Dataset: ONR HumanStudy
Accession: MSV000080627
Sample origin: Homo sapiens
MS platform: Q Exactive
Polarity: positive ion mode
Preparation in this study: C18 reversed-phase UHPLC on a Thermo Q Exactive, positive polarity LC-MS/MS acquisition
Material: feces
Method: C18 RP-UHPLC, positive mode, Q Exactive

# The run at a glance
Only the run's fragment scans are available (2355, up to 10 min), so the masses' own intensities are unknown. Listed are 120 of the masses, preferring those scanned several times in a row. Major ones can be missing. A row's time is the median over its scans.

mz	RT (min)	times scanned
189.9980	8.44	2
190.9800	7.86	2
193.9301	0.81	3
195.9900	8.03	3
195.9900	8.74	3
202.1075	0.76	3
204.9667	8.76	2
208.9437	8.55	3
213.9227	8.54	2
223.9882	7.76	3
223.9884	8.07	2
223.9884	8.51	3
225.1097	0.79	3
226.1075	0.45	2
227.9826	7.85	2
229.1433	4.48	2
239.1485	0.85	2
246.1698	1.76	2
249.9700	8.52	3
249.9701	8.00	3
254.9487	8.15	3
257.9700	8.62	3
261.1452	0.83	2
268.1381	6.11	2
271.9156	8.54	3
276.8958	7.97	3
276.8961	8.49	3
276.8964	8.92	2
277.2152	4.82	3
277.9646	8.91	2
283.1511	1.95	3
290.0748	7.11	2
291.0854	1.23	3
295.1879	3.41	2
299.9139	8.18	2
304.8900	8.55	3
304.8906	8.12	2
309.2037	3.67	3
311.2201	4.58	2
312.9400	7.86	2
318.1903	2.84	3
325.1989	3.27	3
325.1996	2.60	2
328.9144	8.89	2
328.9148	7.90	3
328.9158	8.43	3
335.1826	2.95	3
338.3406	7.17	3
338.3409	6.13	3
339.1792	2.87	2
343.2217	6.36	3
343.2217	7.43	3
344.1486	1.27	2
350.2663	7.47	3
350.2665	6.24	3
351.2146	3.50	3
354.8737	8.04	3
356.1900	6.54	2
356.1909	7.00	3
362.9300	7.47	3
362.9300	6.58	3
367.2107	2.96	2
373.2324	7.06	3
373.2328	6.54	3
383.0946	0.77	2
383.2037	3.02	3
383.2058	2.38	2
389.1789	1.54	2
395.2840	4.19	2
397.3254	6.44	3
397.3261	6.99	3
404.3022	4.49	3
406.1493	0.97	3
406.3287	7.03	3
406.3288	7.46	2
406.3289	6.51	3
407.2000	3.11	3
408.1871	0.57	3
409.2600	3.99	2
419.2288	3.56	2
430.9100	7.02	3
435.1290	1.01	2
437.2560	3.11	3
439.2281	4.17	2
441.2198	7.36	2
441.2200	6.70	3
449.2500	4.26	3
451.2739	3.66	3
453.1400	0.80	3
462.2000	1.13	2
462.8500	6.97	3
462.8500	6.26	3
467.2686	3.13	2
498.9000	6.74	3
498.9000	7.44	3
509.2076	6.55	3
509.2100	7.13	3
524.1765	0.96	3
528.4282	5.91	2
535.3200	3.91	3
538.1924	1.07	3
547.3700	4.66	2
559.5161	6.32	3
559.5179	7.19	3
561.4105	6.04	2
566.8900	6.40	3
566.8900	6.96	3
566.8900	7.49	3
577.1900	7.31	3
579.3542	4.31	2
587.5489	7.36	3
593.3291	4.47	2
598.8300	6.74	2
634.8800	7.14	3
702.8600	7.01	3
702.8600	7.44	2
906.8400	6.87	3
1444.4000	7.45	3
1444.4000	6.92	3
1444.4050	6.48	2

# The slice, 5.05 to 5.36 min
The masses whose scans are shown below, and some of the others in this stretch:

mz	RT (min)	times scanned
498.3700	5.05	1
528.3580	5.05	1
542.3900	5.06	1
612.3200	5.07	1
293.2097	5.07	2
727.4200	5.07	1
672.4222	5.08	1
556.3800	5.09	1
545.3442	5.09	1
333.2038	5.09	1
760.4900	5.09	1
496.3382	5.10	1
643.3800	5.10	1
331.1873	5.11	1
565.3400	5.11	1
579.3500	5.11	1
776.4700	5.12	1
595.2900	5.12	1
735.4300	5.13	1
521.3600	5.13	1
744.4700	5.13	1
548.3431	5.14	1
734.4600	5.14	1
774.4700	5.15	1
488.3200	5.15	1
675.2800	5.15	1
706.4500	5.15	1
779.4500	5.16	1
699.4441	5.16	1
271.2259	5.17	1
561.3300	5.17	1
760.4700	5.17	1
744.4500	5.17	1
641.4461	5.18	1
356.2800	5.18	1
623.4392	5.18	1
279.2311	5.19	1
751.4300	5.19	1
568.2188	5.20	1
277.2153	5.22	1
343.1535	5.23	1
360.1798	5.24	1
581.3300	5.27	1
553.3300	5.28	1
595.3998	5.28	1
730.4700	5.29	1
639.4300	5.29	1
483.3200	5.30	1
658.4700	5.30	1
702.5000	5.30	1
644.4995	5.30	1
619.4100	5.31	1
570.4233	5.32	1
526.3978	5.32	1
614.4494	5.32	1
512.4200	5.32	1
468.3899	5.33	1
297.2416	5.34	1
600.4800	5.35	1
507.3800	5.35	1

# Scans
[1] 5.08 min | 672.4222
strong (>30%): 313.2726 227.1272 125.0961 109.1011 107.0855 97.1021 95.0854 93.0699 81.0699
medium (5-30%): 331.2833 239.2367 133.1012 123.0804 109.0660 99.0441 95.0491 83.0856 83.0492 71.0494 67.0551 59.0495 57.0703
C31H62NO14+; most likely C31H58O14 as [M+NH4]+. No structure assigned.
Assigned peaks: 331.2833 C19H39O4+; 313.2726 C19H37O3+; 239.2367 C16H31O+; 227.1272 C12H19O4+; 133.1012 C10H13+; 109.1011 C8H13+; 109.0660 C7H9O+; 107.0855 C8H11+; 99.0441 C5H7O2+; 97.1021 C7H13+; 95.0854 C7H11+; 95.0491 C6H7O+; 93.0699 C7H9+; 83.0856 C6H11+; 83.0492 C5H7O+; 81.0699 C6H9+; 71.0494 C4H7O+; 67.0551 C5H7+; 59.0495 C3H7O+; 57.0703 C4H9+

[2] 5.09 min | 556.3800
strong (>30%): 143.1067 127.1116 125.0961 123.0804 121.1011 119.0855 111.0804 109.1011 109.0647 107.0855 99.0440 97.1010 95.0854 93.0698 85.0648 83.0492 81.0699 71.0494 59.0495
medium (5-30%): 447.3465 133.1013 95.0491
Fragments with one fitting formula: 133.1013 C10H13+, 121.1011 C9H13+, 119.0855 C9H11+, 109.1011 C8H13+, 107.0855 C8H11+, 97.1010 C7H13+, 95.0854 C7H11+, 93.0698 C7H9+, 81.0699 C6H9+, 59.0495 C3H7O+. Formula candidates: C37H50NO3+ 0.13. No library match.

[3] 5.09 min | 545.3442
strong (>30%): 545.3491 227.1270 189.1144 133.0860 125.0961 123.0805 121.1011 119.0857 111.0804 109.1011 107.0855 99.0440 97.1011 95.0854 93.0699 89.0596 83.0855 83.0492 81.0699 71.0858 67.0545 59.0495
Fragments with one fitting formula: 121.1011 C9H13+, 119.0857 C9H11+, 109.1011 C8H13+, 107.0855 C8H11+, 97.1011 C7H13+, 95.0854 C7H11+, 93.0699 C7H9+, 89.0596 C4H9O2+, 83.0855 C6H11+, 81.0699 C6H9+, 71.0858 C5H11+, 67.0545 C5H7+, 59.0495 C3H7O+. Commonly read as 89.0596 (polyethylene glycol unit), though other structures fit. Formula candidates: C32H49O7+ 0.22. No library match. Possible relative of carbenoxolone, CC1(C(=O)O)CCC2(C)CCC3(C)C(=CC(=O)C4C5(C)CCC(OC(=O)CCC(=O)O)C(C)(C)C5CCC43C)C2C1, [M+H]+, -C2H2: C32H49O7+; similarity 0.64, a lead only.

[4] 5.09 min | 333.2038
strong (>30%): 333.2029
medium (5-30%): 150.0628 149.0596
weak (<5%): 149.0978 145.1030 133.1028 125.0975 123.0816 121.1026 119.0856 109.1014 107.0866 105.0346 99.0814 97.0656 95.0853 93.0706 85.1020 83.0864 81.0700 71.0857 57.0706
C20H29O4+; most likely C20H28O4 as [M+H]+. No structure assigned. A better scan would help confirm this.
Assigned peaks: 333.2029 precursor; 149.0596 C9H9O2+ (C11H20O2 lost); 119.0856 C9H11+; 109.1014 C8H13+; 107.0866 C8H11+; 105.0346 C7H5O+; 99.0814 C6H11O+; 97.0656 C6H9O+; 95.0853 C7H11+; 93.0706 C7H9+; 85.1020 C6H13+; 83.0864 C6H11+; 81.0700 C6H9+; 71.0857 C5H11+; 57.0706 C4H9+

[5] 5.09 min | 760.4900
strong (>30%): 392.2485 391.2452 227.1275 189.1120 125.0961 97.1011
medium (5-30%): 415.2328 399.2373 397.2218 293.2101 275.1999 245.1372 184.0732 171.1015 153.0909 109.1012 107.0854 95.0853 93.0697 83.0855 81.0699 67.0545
Tentative composition C39H70NO13+. A better scan would help confirm this.
Assigned peaks: 415.2328 C21H35O8+; 399.2373 C21H35O7+; 397.2218 C21H33O7+; 391.2452 C23H35O5+; 293.2101 C18H29O3+; 275.1999 C18H27O2+; 245.1372 C12H21O5+; 227.1275 C12H19O4+; 189.1120 C9H17O4+; 171.1015 C9H15O3+; 153.0909 C9H13O2+; 109.1012 C8H13+; 107.0854 C8H11+; 97.1011 C7H13+; 95.0853 C7H11+; 93.0697 C7H9+; 83.0855 C6H11+; 81.0699 C6H9+; 67.0545 C5H7+

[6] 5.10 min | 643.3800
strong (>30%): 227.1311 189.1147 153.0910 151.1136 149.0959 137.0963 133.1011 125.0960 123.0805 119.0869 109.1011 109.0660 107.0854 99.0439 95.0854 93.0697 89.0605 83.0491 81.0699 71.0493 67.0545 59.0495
Fragments with one fitting formula: 133.1011 C10H13+, 109.1011 C8H13+, 109.0660 C7H9O+, 107.0854 C8H11+, 95.0854 C7H11+, 93.0697 C7H9+, 89.0605 C4H9O2+, 81.0699 C6H9+, 67.0545 C5H7+, 59.0495 C3H7O+. Commonly read as 89.0605 (polyethylene glycol unit), though other structures fit. No formula scored well. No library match.

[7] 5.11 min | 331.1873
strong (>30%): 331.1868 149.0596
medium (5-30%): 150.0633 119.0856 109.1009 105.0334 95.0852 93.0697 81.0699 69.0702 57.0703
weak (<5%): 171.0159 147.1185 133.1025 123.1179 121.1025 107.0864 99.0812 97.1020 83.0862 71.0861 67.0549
Tentatively 2-(2-heptoxyethoxy)ethyl benzoate, CCCCCCCOCCOCCOC(=O)c1ccccc1 (C18H28O4, [M+Na]+). A better scan would help confirm this.
Structure candidates for C18H28O4 [M+Na]+, most likely first: 2-(2-heptoxyethoxy)ethyl benzoate, CCCCCCCOCCOCCOC(=O)c1ccccc1 (0.53); not listed (0.47)
Assigned peaks: 331.1868 precursor; 149.0596 C9H9O2+ (C9H19NaO2 lost); 119.0856 C9H11+; 109.1009 C8H13+; 107.0864 C8H11+; 105.0334 C7H5O+; 95.0852 C7H11+; 93.0697 C7H9+; 81.0699 C6H9+; 69.0702 C5H9+; 57.0703 C4H9+

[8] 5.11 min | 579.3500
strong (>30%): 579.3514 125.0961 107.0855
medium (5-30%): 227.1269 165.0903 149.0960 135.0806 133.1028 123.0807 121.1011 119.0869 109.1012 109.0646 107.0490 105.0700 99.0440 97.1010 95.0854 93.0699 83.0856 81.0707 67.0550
Fragments with one fitting formula: 121.1011 C9H13+, 109.1012 C8H13+, 107.0855 C8H11+, 105.0700 C8H9+, 97.1010 C7H13+, 95.0854 C7H11+, 93.0699 C7H9+, 83.0856 C6H11+, 81.0707 C6H9+, 67.0550 C5H7+. No formula scored well. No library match. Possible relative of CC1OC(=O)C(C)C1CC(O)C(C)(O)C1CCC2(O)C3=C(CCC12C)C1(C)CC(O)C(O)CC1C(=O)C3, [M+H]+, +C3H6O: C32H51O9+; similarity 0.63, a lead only.

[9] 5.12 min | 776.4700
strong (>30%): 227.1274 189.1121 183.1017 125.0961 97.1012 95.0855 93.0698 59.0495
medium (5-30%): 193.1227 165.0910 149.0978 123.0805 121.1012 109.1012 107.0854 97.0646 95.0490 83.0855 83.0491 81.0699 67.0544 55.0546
Fragments with one fitting formula: 121.1012 C9H13+, 109.1012 C8H13+, 107.0854 C8H11+, 97.1012 C7H13+, 95.0855 C7H11+, 93.0698 C7H9+, 83.0855 C6H11+, 81.0699 C6H9+, 67.0544 C5H7+, 59.0495 C3H7O+, 55.0546 C4H7+. No formula scored well. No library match.

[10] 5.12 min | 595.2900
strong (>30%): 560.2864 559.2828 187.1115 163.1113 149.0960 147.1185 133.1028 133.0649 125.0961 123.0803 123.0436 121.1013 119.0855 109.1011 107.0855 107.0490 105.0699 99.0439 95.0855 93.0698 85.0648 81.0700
Fragments with one fitting formula: 121.1013 C9H13+, 119.0855 C9H11+, 109.1011 C8H13+, 107.0855 C8H11+, 105.0699 C8H9+, 95.0855 C7H11+, 93.0698 C7H9+, 81.0700 C6H9+. No formula scored well. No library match.

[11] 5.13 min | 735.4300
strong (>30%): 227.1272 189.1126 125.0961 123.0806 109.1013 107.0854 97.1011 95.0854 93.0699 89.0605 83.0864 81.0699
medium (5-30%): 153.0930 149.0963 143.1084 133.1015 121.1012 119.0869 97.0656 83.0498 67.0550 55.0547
Fragments with one fitting formula: 133.1015 C10H13+, 121.1012 C9H13+, 109.1013 C8H13+, 107.0854 C8H11+, 97.1011 C7H13+, 97.0656 C6H9O+, 95.0854 C7H11+, 93.0699 C7H9+, 89.0605 C4H9O2+, 83.0864 C6H11+, 81.0699 C6H9+, 67.0550 C5H7+, 55.0547 C4H7+. Commonly read as 89.0605 (polyethylene glycol unit), though other structures fit. Formula candidates: C40H63O12+ 0.35. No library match.

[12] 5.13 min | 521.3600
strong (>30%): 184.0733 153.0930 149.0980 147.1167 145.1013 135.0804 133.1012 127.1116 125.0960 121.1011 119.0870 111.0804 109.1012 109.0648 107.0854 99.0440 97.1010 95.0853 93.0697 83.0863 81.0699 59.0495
Fragments with one fitting formula: 147.1167 C11H15+, 145.1013 C11H13+, 133.1012 C10H13+, 121.1011 C9H13+, 109.1012 C8H13+, 107.0854 C8H11+, 97.1010 C7H13+, 95.0853 C7H11+, 93.0697 C7H9+, 83.0863 C6H11+, 81.0699 C6H9+, 59.0495 C3H7O+. No formula scored well. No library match.

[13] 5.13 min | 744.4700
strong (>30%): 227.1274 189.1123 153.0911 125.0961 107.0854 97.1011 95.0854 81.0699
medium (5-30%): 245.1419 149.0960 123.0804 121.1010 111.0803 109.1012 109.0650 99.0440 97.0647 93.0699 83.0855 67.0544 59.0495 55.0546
Tentative composition C39H73KNNaO6P+. This ion alone may not settle the call.
Assigned peaks: 153.0911 C9H13O2+; 149.0960 C10H13O+; 121.1010 C9H13+; 111.0803 C7H11O+; 109.1012 C8H13+; 109.0650 C7H9O+; 107.0854 C8H11+; 99.0440 C5H7O2+; 97.1011 C7H13+; 97.0647 C6H9O+; 95.0854 C7H11+; 93.0699 C7H9+; 83.0855 C6H11+; 81.0699 C6H9+; 67.0544 C5H7+; 59.0495 C3H7O+; 55.0546 C4H7+

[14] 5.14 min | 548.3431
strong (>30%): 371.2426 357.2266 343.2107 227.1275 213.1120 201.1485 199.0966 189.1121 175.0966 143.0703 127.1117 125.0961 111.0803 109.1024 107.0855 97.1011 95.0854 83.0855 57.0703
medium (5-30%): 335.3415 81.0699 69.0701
Tentative composition C27H50NO10+.
Assigned peaks: 371.2426 C20H35O6+ (C7H15NO4 lost); 357.2266 C19H33O6+ (C8H17NO4 lost); 343.2107 C18H31O6+; 227.1275 C12H19O4+; 213.1120 C11H17O4+; 201.1485 C11H21O3+; 199.0966 C10H15O4+; 189.1121 C9H17O4+; 175.0966 C8H15O4+; 143.0703 C7H11O3+; 127.1117 C8H15O+; 111.0803 C7H11O+; 109.1024 C8H13+; 107.0855 C8H11+; 97.1011 C7H13+; 95.0854 C7H11+; 83.0855 C6H11+; 81.0699 C6H9+; 69.0701 C5H9+; 57.0703 C4H9+

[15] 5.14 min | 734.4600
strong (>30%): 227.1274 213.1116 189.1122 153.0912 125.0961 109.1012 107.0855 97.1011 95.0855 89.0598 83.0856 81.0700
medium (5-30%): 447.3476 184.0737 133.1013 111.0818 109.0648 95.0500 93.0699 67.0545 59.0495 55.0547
Fragments with one fitting formula: 133.1013 C10H13+, 109.1012 C8H13+, 107.0855 C8H11+, 97.1011 C7H13+, 95.0855 C7H11+, 95.0500 C6H7O+, 93.0699 C7H9+, 89.0598 C4H9O2+, 83.0856 C6H11+, 81.0700 C6H9+, 67.0545 C5H7+, 59.0495 C3H7O+, 55.0547 C4H7+. Commonly read as 89.0598 (polyethylene glycol unit), though other structures fit. Formula candidates: C37H69NO11P+ 0.11. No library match.

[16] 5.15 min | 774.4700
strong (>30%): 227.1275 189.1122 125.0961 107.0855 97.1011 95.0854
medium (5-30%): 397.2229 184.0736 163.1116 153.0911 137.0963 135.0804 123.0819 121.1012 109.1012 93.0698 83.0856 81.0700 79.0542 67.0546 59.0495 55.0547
Fragments with one fitting formula: 121.1012 C9H13+, 109.1012 C8H13+, 107.0855 C8H11+, 97.1011 C7H13+, 95.0854 C7H11+, 93.0698 C7H9+, 83.0856 C6H11+, 81.0700 C6H9+, 79.0542 C6H7+, 67.0546 C5H7+, 59.0495 C3H7O+, 55.0547 C4H7+. No formula scored well. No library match.

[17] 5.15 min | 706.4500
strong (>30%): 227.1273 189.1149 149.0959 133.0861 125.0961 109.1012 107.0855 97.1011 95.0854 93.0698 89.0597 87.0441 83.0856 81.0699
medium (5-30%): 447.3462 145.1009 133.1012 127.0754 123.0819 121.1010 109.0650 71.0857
Fragments with one fitting formula: 145.1009 C11H13+, 133.1012 C10H13+, 121.1010 C9H13+, 109.1012 C8H13+, 107.0855 C8H11+, 97.1011 C7H13+, 95.0854 C7H11+, 93.0698 C7H9+, 89.0597 C4H9O2+, 87.0441 C4H7O2+, 83.0856 C6H11+, 81.0699 C6H9+, 71.0857 C5H11+. Commonly read as 89.0597 (polyethylene glycol unit), though other structures fit. Formula candidates: C39H64NO10+ 0.16. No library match.

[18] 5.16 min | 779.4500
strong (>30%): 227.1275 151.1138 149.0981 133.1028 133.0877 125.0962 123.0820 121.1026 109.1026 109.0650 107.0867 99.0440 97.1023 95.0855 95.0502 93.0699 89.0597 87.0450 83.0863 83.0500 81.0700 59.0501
Fragments with one fitting formula: 107.0867 C8H11+, 97.1023 C7H13+, 95.0855 C7H11+, 95.0502 C6H7O+, 93.0699 C7H9+, 89.0597 C4H9O2+, 87.0450 C4H7O2+, 83.0863 C6H11+, 83.0500 C5H7O+, 81.0700 C6H9+, 59.0501 C3H7O+. Commonly read as 89.0597 (polyethylene glycol unit), though other structures fit. No formula scored well. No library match.

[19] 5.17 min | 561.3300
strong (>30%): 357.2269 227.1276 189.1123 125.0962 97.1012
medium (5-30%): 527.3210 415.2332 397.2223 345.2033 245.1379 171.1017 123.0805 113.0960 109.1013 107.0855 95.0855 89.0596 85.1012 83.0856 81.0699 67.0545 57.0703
Fragments with one fitting formula: 109.1013 C8H13+, 107.0855 C8H11+, 97.1012 C7H13+, 95.0855 C7H11+, 89.0596 C4H9O2+, 85.1012 C6H13+, 83.0856 C6H11+, 81.0699 C6H9+, 67.0545 C5H7+, 57.0703 C4H9+. Commonly read as 89.0596 (polyethylene glycol unit), though other structures fit. No formula scored well. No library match.

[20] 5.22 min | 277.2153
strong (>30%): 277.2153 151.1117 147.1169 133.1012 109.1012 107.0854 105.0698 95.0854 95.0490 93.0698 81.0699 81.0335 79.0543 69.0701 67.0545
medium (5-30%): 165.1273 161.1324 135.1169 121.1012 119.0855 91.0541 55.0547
Composition C18H29O2+; not identified further.
Assigned peaks: 277.2153 precursor; 165.1273 C11H17O+ (C7H12O lost); 161.1324 C12H17+ (C6H12O2 lost); 151.1117 C10H15O+ (C8H14O lost); 147.1169 C11H15+ (C7H14O2 lost); 135.1169 C10H15+ (C8H14O2 lost); 133.1012 C10H13+ (C8H16O2 lost); 121.1012 C9H13+ (C9H16O2 lost); 119.0855 C9H11+ (C9H18O2 lost); 109.1012 C8H13+ (C10H16O2 lost); 107.0854 C8H11+ (C10H18O2 lost); 105.0698 C8H9+ (C10H20O2 lost); 95.0854 C7H11+ (C11H18O2 lost); 95.0490 C6H7O+ (C12H22O lost); 93.0698 C7H9+ (C11H20O2 lost); 91.0541 C7H7+ (C11H22O2 lost); 81.0699 C6H9+ (C12H20O2 lost); 81.0335 C5H5O+ (C13H24O lost); 79.0543 C6H7+ (C12H22O2 lost); 69.0701 C5H9+; 67.0545 C5H7+; 55.0547 C4H7+

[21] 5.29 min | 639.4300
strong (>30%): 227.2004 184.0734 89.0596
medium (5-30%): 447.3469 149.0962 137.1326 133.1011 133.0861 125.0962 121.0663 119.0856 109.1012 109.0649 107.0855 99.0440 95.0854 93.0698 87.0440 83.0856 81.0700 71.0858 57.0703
Fragments with one fitting formula: 137.1326 C10H17+, 133.1011 C10H13+, 119.0856 C9H11+, 109.1012 C8H13+, 107.0855 C8H11+, 95.0854 C7H11+, 93.0698 C7H9+, 89.0596 C4H9O2+, 87.0440 C4H7O2+, 83.0856 C6H11+, 81.0700 C6H9+, 71.0858 C5H11+, 57.0703 C4H9+. Commonly read as 89.0596 (polyethylene glycol unit), though other structures fit. No formula scored well. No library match.

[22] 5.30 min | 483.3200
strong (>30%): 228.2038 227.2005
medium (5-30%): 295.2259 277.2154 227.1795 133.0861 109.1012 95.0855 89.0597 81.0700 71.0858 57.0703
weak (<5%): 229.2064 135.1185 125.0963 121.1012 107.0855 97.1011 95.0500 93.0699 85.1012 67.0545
Fragments with one fitting formula: 109.1012 C8H13+, 95.0855 C7H11+, 89.0597 C4H9O2+, 81.0700 C6H9+, 71.0858 C5H11+, 57.0703 C4H9+. No formula scored well. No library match.

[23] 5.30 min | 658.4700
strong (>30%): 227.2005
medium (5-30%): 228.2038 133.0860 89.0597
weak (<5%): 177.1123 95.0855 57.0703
Tentatively CCCCCCCCCCCC(=O)OCCOCCOCCOCCOCCOCCOCCOCCOCCOCCO or a related isomer (C32H64O12, [M+NH4]+).
Assigned peaks: 227.2005 C14H27O2+; 133.0860 C6H13O3+; 89.0597 C4H9O2+

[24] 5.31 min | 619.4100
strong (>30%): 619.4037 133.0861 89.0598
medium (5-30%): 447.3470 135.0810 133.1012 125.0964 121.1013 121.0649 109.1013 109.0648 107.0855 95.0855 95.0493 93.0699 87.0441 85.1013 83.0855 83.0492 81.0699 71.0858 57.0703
Fragments with one fitting formula: 133.1012 C10H13+, 121.1013 C9H13+, 109.1013 C8H13+, 107.0855 C8H11+, 95.0855 C7H11+, 93.0699 C7H9+, 89.0598 C4H9O2+, 87.0441 C4H7O2+, 85.1013 C6H13+, 83.0855 C6H11+, 81.0699 C6H9+, 71.0858 C5H11+, 57.0703 C4H9+. Commonly read as 89.0598 (polyethylene glycol unit), though other structures fit. No formula scored well. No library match.

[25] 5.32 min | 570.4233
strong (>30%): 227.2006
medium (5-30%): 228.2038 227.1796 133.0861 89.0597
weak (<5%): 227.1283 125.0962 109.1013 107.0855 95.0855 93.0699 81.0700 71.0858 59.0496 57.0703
Likely CCCCCCCCCCCC(=O)OCCOCCOCCOCCOCCOCCOCCOCCO or a close isomer (C28H56O10, [M+NH4]+). Likely class: Fatty Acyls.
Assigned peaks: 227.2006 C14H27O2+; 227.1796 C17H23+; 133.0861 C6H13O3+; 89.0597 C4H9O2+

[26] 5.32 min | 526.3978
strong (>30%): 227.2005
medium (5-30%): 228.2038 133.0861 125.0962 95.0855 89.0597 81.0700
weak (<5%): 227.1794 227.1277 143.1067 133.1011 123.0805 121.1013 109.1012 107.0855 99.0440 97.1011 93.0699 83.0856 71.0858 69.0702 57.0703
Tentatively CCCCCCCCCCCC(=O)OCCOCCOCCOCCOCCOCCOCCO or a related isomer (C26H52O9, [M+NH4]+).
Assigned peaks: 227.2005 C14H27O2+; 227.1794 C17H23+; 133.0861 C6H13O3+; 109.1012 C8H13+; 95.0855 C7H11+; 93.0699 C7H9+; 89.0597 C4H9O2+; 81.0700 C6H9+

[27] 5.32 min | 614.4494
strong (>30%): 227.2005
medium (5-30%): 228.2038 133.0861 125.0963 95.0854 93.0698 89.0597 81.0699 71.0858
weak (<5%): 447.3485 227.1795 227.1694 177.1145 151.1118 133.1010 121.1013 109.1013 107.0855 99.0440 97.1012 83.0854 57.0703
Tentatively CCCCCCCCCCCC(=O)OCCOCCOCCOCCOCCOCCOCCOCCOCCO or a related isomer (C30H60O11, [M+NH4]+).
Assigned peaks: 227.2005 C14H27O2+; 227.1795 C17H23+; 133.0861 C6H13O3+; 109.1013 C8H13+; 107.0855 C8H11+; 95.0854 C7H11+; 93.0698 C7H9+; 89.0597 C4H9O2+; 81.0699 C6H9+; 71.0858 C5H11+

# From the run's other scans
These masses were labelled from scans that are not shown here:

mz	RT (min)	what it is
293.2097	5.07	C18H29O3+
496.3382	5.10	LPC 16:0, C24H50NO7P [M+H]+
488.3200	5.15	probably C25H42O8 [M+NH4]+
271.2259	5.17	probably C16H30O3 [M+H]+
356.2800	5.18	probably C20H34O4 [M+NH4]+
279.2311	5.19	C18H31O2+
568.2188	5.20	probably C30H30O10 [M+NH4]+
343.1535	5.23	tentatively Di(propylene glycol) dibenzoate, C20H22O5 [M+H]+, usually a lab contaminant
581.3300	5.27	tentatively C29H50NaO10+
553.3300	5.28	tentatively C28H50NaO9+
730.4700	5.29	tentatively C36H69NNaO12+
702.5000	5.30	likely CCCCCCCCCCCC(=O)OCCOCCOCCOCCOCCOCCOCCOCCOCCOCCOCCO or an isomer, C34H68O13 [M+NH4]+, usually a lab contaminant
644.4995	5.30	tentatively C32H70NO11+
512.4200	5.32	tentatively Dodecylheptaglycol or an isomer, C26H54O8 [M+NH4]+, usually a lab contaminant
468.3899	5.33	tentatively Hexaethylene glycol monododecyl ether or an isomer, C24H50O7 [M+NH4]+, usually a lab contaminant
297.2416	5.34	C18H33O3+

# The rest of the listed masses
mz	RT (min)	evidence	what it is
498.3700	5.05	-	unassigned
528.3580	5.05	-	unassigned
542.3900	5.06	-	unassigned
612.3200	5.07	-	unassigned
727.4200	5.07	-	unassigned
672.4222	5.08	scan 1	probably C31H58O14 [M+NH4]+
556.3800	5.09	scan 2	unassigned
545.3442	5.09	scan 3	unassigned
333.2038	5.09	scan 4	probably C20H28O4 [M+H]+
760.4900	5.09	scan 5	tentatively C39H70NO13+
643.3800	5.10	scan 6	unassigned
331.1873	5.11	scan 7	tentatively 2-(2-heptoxyethoxy)ethyl benzoate, C18H28O4 [M+Na]+, usually a lab contaminant
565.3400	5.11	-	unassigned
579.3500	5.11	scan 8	unassigned
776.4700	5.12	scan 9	unassigned
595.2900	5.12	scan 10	unassigned
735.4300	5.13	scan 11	unassigned
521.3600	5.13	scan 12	unassigned
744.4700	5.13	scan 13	tentatively C39H73KNNaO6P+
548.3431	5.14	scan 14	tentatively C27H50NO10+
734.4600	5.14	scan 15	unassigned
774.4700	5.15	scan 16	unassigned
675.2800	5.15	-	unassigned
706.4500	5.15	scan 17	unassigned
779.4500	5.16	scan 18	unassigned
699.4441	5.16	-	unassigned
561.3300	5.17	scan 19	unassigned
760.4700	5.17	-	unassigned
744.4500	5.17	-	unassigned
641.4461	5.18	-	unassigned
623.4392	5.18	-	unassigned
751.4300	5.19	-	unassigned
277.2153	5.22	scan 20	C18H29O2+
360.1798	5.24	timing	probably [M+NH4]+ of the molecule that gives 343.1535 (tentatively Di(propylene glycol) dibenzoate), usually a lab contaminant
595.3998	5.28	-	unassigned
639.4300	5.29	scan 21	unassigned
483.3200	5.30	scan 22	unassigned
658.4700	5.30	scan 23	tentatively CCCCCCCCCCCC(=O)OCCOCCOCCOCCOCCOCCOCCOCCOCCOCCO or an isomer, C32H64O12 [M+NH4]+, usually a lab contaminant
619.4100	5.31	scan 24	unassigned
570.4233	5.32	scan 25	likely CCCCCCCCCCCC(=O)OCCOCCOCCOCCOCCOCCOCCOCCO or an isomer, C28H56O10 [M+NH4]+, usually a lab contaminant
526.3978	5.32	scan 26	tentatively CCCCCCCCCCCC(=O)OCCOCCOCCOCCOCCOCCOCCO or an isomer, C26H52O9 [M+NH4]+, usually a lab contaminant
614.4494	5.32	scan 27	tentatively CCCCCCCCCCCC(=O)OCCOCCOCCOCCOCCOCCOCCOCCOCCO or an isomer, C30H60O11 [M+NH4]+, usually a lab contaminant
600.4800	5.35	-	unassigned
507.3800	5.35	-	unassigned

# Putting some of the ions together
- At 5.23 min, 2 masses probably come from one molecule, tentatively Di(propylene glycol) dibenzoate (C20H22O5), usually a lab contaminant: 343.1535 [M+H]+ and 360.1798 [M+NH4]+.